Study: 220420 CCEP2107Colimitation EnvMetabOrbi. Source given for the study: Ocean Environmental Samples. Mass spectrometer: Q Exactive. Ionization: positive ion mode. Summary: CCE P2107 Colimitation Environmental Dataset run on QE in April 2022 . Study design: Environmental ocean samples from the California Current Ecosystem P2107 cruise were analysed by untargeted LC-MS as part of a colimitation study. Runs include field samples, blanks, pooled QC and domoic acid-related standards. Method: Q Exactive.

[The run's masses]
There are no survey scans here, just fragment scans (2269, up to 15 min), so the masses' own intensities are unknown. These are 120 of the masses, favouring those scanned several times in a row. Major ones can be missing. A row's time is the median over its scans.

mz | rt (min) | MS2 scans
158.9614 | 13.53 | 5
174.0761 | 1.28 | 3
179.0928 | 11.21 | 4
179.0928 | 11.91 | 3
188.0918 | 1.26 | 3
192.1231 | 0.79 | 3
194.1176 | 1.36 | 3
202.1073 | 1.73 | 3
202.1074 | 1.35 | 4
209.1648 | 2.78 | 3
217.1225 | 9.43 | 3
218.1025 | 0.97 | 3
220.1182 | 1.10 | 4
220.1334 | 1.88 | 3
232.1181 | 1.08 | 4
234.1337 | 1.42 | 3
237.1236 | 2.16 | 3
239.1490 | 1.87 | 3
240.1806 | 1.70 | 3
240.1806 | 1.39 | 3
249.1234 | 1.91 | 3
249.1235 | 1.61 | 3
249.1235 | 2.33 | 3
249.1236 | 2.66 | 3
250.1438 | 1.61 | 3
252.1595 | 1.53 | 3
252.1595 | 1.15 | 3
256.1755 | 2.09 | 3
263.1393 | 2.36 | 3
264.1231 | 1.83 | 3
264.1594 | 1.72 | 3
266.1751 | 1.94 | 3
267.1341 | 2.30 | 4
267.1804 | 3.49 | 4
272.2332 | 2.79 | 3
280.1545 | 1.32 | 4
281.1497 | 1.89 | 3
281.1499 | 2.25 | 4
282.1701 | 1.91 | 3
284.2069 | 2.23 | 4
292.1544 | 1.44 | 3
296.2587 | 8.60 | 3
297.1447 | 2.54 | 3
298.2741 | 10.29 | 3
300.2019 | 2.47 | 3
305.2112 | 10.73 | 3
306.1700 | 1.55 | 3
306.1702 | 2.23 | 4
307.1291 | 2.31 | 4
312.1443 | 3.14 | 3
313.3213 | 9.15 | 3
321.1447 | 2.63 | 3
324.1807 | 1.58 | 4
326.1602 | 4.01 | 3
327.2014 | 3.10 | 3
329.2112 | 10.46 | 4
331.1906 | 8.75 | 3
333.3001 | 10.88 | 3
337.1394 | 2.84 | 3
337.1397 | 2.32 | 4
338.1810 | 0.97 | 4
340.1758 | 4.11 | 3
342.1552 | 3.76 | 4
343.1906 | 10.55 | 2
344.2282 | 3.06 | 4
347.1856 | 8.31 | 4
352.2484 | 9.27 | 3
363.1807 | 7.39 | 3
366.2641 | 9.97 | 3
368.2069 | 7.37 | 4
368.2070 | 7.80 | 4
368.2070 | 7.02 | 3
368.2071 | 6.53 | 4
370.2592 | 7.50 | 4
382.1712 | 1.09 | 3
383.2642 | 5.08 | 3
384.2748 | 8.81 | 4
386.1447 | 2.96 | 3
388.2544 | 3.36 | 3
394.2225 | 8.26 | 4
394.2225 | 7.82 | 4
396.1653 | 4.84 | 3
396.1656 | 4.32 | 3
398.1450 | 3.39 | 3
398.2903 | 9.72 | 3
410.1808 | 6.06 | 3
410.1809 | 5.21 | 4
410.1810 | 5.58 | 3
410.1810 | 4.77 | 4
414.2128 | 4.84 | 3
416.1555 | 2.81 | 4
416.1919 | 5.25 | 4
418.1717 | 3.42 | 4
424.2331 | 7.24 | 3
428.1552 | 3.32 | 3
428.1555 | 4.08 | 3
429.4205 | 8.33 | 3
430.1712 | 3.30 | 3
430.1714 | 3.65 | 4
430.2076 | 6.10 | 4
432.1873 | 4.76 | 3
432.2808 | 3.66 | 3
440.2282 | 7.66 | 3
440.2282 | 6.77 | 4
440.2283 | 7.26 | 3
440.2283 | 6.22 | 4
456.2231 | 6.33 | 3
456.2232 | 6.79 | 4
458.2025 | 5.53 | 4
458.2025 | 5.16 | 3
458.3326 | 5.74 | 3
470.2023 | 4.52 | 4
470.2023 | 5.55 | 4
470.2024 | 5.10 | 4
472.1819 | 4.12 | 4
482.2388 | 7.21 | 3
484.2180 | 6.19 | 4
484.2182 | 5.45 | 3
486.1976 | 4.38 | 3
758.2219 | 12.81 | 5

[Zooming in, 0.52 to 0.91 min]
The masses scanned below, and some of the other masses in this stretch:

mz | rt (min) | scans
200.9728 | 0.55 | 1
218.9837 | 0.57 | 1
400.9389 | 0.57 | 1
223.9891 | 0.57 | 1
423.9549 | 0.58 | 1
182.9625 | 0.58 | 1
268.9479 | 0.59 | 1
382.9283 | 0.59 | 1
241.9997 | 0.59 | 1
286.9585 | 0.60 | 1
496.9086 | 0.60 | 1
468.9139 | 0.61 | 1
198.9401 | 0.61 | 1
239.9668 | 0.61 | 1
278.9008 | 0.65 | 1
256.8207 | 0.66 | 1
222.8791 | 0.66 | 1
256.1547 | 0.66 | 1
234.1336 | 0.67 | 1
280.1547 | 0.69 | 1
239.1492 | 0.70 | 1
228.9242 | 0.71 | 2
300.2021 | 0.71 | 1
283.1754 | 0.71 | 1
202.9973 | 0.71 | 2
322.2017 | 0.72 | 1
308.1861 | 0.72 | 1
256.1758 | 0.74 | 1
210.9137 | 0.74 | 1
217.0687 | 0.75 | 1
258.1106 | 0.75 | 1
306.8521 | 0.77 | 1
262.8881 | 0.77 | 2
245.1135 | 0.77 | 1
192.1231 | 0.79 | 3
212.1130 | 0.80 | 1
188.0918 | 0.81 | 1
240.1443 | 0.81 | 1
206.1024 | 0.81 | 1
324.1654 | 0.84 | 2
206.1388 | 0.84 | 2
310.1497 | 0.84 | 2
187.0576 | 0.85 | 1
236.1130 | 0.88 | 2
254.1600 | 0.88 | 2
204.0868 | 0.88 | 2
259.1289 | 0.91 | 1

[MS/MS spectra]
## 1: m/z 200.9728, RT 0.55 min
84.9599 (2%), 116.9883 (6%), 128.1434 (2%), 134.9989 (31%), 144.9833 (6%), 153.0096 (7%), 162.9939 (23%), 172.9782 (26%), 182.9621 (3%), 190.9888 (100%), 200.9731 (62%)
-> Likely calcium adduct ion: CaC8H3NO3+.

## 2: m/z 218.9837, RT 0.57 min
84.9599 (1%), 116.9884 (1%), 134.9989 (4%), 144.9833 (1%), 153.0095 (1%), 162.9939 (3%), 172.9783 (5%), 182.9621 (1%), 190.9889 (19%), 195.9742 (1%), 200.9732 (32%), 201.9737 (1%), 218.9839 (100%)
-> Likely inorganic or metal-containing ion. A better scan would help confirm this.

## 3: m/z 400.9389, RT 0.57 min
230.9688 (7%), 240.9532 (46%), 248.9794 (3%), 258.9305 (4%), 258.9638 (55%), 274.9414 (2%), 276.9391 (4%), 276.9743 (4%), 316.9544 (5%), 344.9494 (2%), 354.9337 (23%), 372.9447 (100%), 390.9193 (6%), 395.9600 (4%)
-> Likely inorganic or metal-containing ion.

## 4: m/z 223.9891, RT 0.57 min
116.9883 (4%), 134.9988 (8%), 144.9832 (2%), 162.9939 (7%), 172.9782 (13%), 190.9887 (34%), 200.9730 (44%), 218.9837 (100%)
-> Likely metal adduct ion.

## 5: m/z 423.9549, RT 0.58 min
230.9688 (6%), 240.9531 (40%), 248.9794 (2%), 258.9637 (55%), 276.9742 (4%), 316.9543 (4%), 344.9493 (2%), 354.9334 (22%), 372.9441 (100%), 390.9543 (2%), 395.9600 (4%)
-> Likely inorganic or metal-containing ion.

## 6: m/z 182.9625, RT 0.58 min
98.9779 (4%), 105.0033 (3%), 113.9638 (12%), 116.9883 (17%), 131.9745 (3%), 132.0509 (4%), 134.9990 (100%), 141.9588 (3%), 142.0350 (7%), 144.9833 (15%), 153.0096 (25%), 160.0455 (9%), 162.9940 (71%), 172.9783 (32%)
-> Likely inorganic or metal-containing ion. A better scan would help confirm this.

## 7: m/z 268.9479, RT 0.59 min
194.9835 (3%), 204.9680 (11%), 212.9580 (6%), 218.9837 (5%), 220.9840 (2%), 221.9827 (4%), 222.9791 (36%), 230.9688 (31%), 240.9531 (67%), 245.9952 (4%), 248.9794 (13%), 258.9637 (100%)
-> Likely inorganic or metal-containing ion.

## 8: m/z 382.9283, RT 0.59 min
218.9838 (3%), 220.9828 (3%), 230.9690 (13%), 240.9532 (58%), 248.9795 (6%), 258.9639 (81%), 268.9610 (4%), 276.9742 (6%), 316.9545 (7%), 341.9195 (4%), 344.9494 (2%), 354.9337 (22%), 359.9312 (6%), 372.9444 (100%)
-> Likely inorganic or metal-containing ion.

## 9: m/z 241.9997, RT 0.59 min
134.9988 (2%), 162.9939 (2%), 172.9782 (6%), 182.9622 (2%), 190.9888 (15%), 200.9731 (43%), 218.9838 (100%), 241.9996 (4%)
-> Likely inorganic or metal-containing ion.

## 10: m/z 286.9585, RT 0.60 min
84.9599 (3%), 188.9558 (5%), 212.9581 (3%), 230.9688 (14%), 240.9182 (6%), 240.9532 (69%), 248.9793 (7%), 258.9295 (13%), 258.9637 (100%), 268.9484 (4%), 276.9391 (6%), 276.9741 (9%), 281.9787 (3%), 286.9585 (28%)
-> Likely inorganic or metal-containing ion.

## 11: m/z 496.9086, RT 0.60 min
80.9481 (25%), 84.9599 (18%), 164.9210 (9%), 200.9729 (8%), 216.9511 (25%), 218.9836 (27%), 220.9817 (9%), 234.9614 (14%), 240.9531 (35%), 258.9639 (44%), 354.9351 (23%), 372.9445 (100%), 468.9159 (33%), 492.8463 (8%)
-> Likely inorganic or metal-containing ion. A better scan would help confirm this.

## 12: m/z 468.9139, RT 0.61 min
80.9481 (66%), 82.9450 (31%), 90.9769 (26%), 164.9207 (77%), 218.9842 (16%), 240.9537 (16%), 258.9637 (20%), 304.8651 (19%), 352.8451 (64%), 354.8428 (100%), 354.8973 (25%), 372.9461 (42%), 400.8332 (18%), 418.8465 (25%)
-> Likely inorganic or metal-containing ion.

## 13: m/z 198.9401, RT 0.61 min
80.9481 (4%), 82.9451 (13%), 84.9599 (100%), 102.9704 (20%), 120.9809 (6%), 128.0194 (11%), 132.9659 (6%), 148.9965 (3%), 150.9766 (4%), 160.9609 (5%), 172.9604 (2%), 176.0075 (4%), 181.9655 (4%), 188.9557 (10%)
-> Likely inorganic or metal-containing ion.

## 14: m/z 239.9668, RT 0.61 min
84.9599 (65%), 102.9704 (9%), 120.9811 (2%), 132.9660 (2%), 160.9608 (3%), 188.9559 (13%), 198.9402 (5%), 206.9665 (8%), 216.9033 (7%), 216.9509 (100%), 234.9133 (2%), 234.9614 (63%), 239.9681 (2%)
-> Likely inorganic or metal-containing ion.

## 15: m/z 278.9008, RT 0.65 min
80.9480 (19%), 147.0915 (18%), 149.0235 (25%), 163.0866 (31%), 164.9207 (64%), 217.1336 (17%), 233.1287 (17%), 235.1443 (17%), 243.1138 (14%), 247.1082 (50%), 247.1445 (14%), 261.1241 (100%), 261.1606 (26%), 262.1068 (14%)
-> Likely inorganic or metal-containing ion. A better scan would help confirm this.

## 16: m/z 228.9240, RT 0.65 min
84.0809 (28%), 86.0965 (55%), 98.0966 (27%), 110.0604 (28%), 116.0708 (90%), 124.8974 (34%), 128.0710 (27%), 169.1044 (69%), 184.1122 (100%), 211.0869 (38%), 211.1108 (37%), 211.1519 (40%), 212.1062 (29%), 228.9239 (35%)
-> Likely inorganic or metal-containing ion. A better scan would help confirm this.

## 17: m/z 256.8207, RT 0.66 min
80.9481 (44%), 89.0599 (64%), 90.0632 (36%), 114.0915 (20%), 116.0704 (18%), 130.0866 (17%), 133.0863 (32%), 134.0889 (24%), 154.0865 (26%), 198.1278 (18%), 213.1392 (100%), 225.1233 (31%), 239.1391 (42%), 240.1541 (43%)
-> Likely inorganic or metal-containing ion. A better scan would help confirm this.

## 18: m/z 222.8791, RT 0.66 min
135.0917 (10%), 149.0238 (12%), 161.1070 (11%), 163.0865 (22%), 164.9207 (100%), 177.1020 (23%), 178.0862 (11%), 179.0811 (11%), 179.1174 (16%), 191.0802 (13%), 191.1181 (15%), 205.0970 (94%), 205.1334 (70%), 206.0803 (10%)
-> No confident formula. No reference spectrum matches.

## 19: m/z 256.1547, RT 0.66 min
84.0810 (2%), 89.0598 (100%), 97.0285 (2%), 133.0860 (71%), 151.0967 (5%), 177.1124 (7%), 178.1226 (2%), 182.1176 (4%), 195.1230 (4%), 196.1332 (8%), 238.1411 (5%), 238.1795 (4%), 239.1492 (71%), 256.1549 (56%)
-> Ion formula probably C13H22NO4+. Another ion of the same compound would help confirm this.
Annotated peaks: 89.0598: C4H9O2+ (loss of C9H13NO2); 133.0860: C6H13O3+ (loss of C7H9NO); 151.0967: C6H15O4+ (loss of C7H7N); 177.1124: C8H17O4+ (loss of C5H5N); 196.1332: C11H18NO2+ (loss of C2H4O2); 256.1549: C13H22NO4+ (precursor)

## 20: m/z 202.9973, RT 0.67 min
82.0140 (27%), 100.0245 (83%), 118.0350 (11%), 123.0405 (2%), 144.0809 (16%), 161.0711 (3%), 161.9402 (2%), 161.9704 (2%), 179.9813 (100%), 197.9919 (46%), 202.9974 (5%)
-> Likely magnesium adduct ion: MgC4H7N2O4S+.

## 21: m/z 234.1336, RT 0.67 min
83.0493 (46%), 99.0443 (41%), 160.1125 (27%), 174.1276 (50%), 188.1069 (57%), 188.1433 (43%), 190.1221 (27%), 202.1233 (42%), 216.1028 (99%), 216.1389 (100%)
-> Ion formula probably C10H20NO5+. Another ion of the same compound would help confirm this.

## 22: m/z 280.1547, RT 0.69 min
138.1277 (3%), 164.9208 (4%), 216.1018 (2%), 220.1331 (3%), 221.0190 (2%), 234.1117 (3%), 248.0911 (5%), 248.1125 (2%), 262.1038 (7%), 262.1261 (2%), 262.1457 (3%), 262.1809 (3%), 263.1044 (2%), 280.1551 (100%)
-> Ion formula probably C15H22NO4+. A better scan would help confirm this.

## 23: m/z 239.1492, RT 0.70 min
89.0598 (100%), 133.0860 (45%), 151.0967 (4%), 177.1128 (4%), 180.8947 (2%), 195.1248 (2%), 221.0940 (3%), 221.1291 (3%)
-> Likely pentaethylene glycol, OCCOCCOCCOCCOCCO (C10H22O6, [M+H]+). Class: Organooxygen compounds.
Annotated peaks: 89.0598: C4H9O2+ (*CCOCCO); 133.0860: C6H13O3+ (*CCOCCOCCO)
Chance of each structure for C10H22O6 [M+H]+: pentaethylene glycol, OCCOCCOCCOCCOCCO: 0.90; something else: 0.10

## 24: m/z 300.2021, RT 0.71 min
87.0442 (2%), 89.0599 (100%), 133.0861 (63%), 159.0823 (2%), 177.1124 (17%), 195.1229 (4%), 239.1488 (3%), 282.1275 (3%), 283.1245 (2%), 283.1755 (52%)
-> Best structure, with high confidence: Hexaethylene glycol, OCCOCCOCCOCCOCCOCCO (C12H26O7, [M+NH4]+). Class: Organooxygen compounds.
Annotated peaks: 89.0599: C4H9O2+ (*CCOCCO); 133.0861: C6H13O3+ (*CCOCCOCCO); 195.1229: C8H19O5+ (*OCCOCCOCCOCCO); 283.1755: C12H27O7+ (loss of NH3)
Chance of each structure for C12H26O7 [M+NH4]+: Hexaethylene glycol, OCCOCCOCCOCCOCCOCCO: 0.95; something else: 0.05

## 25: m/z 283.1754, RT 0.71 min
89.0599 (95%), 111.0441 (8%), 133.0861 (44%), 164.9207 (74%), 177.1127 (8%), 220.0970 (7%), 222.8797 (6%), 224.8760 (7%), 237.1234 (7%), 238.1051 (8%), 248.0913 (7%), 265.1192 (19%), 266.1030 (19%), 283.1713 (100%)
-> Comes out with scan 24, and together they fit one molecule, C12H26O7, as [M+NH4]+ there and [M+H]+ here. From this scan alone: Fragments with one fitting formula: 133.0861 C6H13O3+, 89.0599 C4H9O2+. No confident formula. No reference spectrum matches.

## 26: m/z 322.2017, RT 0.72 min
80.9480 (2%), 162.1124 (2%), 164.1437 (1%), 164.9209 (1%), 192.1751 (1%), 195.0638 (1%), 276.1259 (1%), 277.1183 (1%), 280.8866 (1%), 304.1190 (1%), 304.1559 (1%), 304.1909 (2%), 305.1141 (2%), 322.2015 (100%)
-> Ion formula probably C18H28NO4+. A better scan would help confirm this.

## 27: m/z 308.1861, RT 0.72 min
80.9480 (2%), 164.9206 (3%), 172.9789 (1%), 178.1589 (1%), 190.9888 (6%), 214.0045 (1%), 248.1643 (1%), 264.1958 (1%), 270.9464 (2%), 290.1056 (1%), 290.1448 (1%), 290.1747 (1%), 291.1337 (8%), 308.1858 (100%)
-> Ion formula C17H26NO4+; adduct and structure open. A better scan would help confirm this.

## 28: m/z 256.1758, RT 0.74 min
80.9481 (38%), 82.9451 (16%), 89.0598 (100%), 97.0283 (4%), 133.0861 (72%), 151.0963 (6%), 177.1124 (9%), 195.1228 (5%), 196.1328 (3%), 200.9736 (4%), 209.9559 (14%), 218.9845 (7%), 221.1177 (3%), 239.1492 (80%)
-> Appears at about the same time as scan 23, and the two masses fit one molecule, C10H22O6, as [M+H]+ there and [M+NH4]+ here. Likely pentaethylene glycol, OCCOCCOCCOCCOCCO (C10H22O6, [M+NH4]+). Class: Organooxygen compounds.
Annotated peaks: 89.0598: C4H9O2+ (*CCOCCO); 133.0861: C6H13O3+ (*CCOCCOCCO); 151.0963: C6H15O4+ (*OCCOCCOCCO); 177.1124: C8H17O4+ (*CCOCCOCCOCCO); 195.1228: C8H19O5+ (*OCCOCCOCCOCCO); 239.1492: C10H23O6+ (loss of NH3)
Chance of each structure for C10H22O6 [M+NH4]+: pentaethylene glycol, OCCOCCOCCOCCOCCO: 0.88; something else: 0.12

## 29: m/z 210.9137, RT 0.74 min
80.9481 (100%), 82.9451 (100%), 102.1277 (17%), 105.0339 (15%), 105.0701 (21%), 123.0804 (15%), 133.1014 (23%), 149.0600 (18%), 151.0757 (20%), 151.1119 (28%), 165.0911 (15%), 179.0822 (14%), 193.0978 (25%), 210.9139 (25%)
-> No confident formula. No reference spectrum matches.

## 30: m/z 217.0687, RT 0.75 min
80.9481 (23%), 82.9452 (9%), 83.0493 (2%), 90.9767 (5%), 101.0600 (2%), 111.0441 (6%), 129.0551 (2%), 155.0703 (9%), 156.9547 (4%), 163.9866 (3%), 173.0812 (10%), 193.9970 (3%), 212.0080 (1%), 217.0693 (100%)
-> Ion formula probably C7H14NaO6+. A better scan would help confirm this.

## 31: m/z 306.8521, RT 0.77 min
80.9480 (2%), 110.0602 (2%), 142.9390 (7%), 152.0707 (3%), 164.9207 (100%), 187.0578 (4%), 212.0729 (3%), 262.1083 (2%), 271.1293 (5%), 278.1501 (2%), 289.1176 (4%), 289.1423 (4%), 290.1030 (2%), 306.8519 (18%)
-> Likely inorganic or metal-containing ion. A better scan would help confirm this.

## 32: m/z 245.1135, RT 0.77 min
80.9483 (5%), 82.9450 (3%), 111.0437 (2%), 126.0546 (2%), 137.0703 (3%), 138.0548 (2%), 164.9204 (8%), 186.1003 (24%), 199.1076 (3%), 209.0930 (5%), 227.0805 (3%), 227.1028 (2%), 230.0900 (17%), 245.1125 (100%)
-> [M+H]+ of C10H16N2O5; probably palythine, COC1C(=N)CC(O)(CO)CC1=NCC(=O)O or a near isomer. Class: Carboxylic acids and derivatives.
Annotated peaks: 111.0437: C6H7O2+ (loss of C4H10N2O3); 126.0546: C6H8NO2+ (loss of C4H9NO3); 137.0703: C7H9N2O+ (loss of C3H8O4); 138.0548: C7H8NO2+ (loss of C3H9NO3); 199.1076: C9H15N2O3+ (loss of CH2O2); 209.0930: C10H13N2O3+ (loss of 2 H2O); 227.1028: C10H15N2O4+ (loss of H2O); 230.0900: C9H14N2O5+•; 245.1125: C10H17N2O5+ (precursor)
Chance of each structure for C10H16N2O5 [M+H]+: palythine, COC1C(=N)CC(O)(CO)CC1=NCC(=O)O: 0.41; something else: 0.59

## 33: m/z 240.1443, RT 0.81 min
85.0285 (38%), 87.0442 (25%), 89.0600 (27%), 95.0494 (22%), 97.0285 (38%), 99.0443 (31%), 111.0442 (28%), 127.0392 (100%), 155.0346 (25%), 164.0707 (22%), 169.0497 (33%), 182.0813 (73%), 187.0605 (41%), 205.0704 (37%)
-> Ion formula probably C9H22NO6+. This spectrum alone may not be enough to confirm it.
Annotated peaks: 85.0285: C4H5O2+; 87.0442: C4H7O2+; 89.0600: C4H9O2+ (loss of C5H13NO4); 95.0494: C6H7O+; 97.0285: C5H5O2+; 99.0443: C5H7O2+; 111.0442: C6H7O2+; 127.0392: C6H7O3+

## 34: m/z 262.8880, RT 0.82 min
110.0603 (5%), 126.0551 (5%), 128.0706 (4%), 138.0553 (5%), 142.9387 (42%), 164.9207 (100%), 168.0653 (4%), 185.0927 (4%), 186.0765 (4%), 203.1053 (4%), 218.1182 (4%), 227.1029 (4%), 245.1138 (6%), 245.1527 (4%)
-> Likely inorganic or metal-containing ion.

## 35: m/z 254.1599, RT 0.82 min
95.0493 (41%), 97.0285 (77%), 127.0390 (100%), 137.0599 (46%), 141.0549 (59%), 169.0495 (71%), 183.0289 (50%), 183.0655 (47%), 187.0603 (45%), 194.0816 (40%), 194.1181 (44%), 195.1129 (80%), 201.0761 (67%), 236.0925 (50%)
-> Ion formula probably C10H24NO6+. This spectrum alone may not be enough to confirm it.

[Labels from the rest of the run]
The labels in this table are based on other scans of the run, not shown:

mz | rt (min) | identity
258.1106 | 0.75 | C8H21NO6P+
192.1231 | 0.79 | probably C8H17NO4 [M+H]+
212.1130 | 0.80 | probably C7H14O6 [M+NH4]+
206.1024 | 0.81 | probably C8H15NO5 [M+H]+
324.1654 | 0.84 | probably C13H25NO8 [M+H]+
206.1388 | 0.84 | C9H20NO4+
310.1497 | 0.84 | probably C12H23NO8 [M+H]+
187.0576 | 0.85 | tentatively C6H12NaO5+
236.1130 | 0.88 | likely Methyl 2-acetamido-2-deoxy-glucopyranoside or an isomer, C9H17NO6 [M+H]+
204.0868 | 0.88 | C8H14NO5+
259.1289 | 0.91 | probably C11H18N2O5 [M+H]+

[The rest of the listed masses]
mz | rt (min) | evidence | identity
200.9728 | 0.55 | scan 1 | probably a calcium adduct ion
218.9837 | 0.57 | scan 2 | probably an inorganic or metal-containing ion
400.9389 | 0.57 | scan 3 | probably an inorganic or metal-containing ion
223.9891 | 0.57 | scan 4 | probably a metal adduct ion
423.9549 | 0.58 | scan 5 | probably an inorganic or metal-containing ion
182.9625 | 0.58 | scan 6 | probably an inorganic or metal-containing ion
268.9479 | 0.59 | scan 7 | probably an inorganic or metal-containing ion
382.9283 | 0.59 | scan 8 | probably an inorganic or metal-containing ion
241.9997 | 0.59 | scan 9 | probably an inorganic or metal-containing ion
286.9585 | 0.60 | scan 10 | probably an inorganic or metal-containing ion
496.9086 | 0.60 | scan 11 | probably an inorganic or metal-containing ion
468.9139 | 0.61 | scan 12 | probably an inorganic or metal-containing ion
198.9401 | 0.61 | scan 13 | probably an inorganic or metal-containing ion
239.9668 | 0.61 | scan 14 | probably an inorganic or metal-containing ion
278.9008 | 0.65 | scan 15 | probably an inorganic or metal-containing ion
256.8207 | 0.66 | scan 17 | probably an inorganic or metal-containing ion
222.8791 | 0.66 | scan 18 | unlabelled
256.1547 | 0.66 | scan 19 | tentatively C13H22NO4+
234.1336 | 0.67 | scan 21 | tentatively C10H20NO5+
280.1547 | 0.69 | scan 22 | tentatively C15H22NO4+
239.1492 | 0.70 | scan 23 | likely pentaethylene glycol, C10H22O6 [M+H]+, usually a lab contaminant
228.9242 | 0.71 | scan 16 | probably an inorganic or metal-containing ion
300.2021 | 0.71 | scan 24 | Hexaethylene glycol, C12H26O7 [M+NH4]+, usually a lab contaminant
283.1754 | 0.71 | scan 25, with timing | probably [M+H]+ of the molecule that gives 300.2021 (Hexaethylene glycol), usually a lab contaminant
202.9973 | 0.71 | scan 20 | probably a magnesium adduct ion
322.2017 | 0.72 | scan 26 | tentatively C18H28NO4+
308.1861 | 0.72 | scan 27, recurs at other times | probably C17H26NO4+ (perhaps background, or a peak's tail)
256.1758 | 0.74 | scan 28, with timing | probably [M+NH4]+ of the molecule that gives 239.1492 (likely pentaethylene glycol), usually a lab contaminant
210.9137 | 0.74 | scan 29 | unlabelled
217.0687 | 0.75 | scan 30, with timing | probably [M+Na]+ of the molecule that gives 212.1130 (C7H14O6)
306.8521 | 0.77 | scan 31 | probably an inorganic or metal-containing ion
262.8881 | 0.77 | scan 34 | probably an inorganic or metal-containing ion
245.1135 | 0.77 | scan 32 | likely palythine or an isomer, C10H16N2O5 [M+H]+
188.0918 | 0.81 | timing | probably [M+H-H2O]+ of the molecule that gives 206.1024 (C8H15NO5)
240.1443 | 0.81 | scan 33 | tentatively C9H22NO6+
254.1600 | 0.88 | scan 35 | tentatively C10H24NO6+

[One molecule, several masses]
- At 0.70 min, 2 masses probably come from one molecule, likely pentaethylene glycol (C10H22O6), usually a lab contaminant: 239.1492 [M+H]+ and 256.1758 [M+NH4]+.
- At 0.71 min, 2 masses probably come from one molecule, Hexaethylene glycol (C12H26O7), usually a lab contaminant: 300.2021 [M+NH4]+ and 283.1754 [M+H]+.
- At 0.80 min, 2 masses probably come from one molecule, C7H14O6: 212.1130 [M+NH4]+ and 217.0687 [M+Na]+.
- At 0.81 min, 2 masses probably come from one molecule, C8H15NO5: 206.1024 [M+H]+ and 188.0918 [M+H-H2O]+.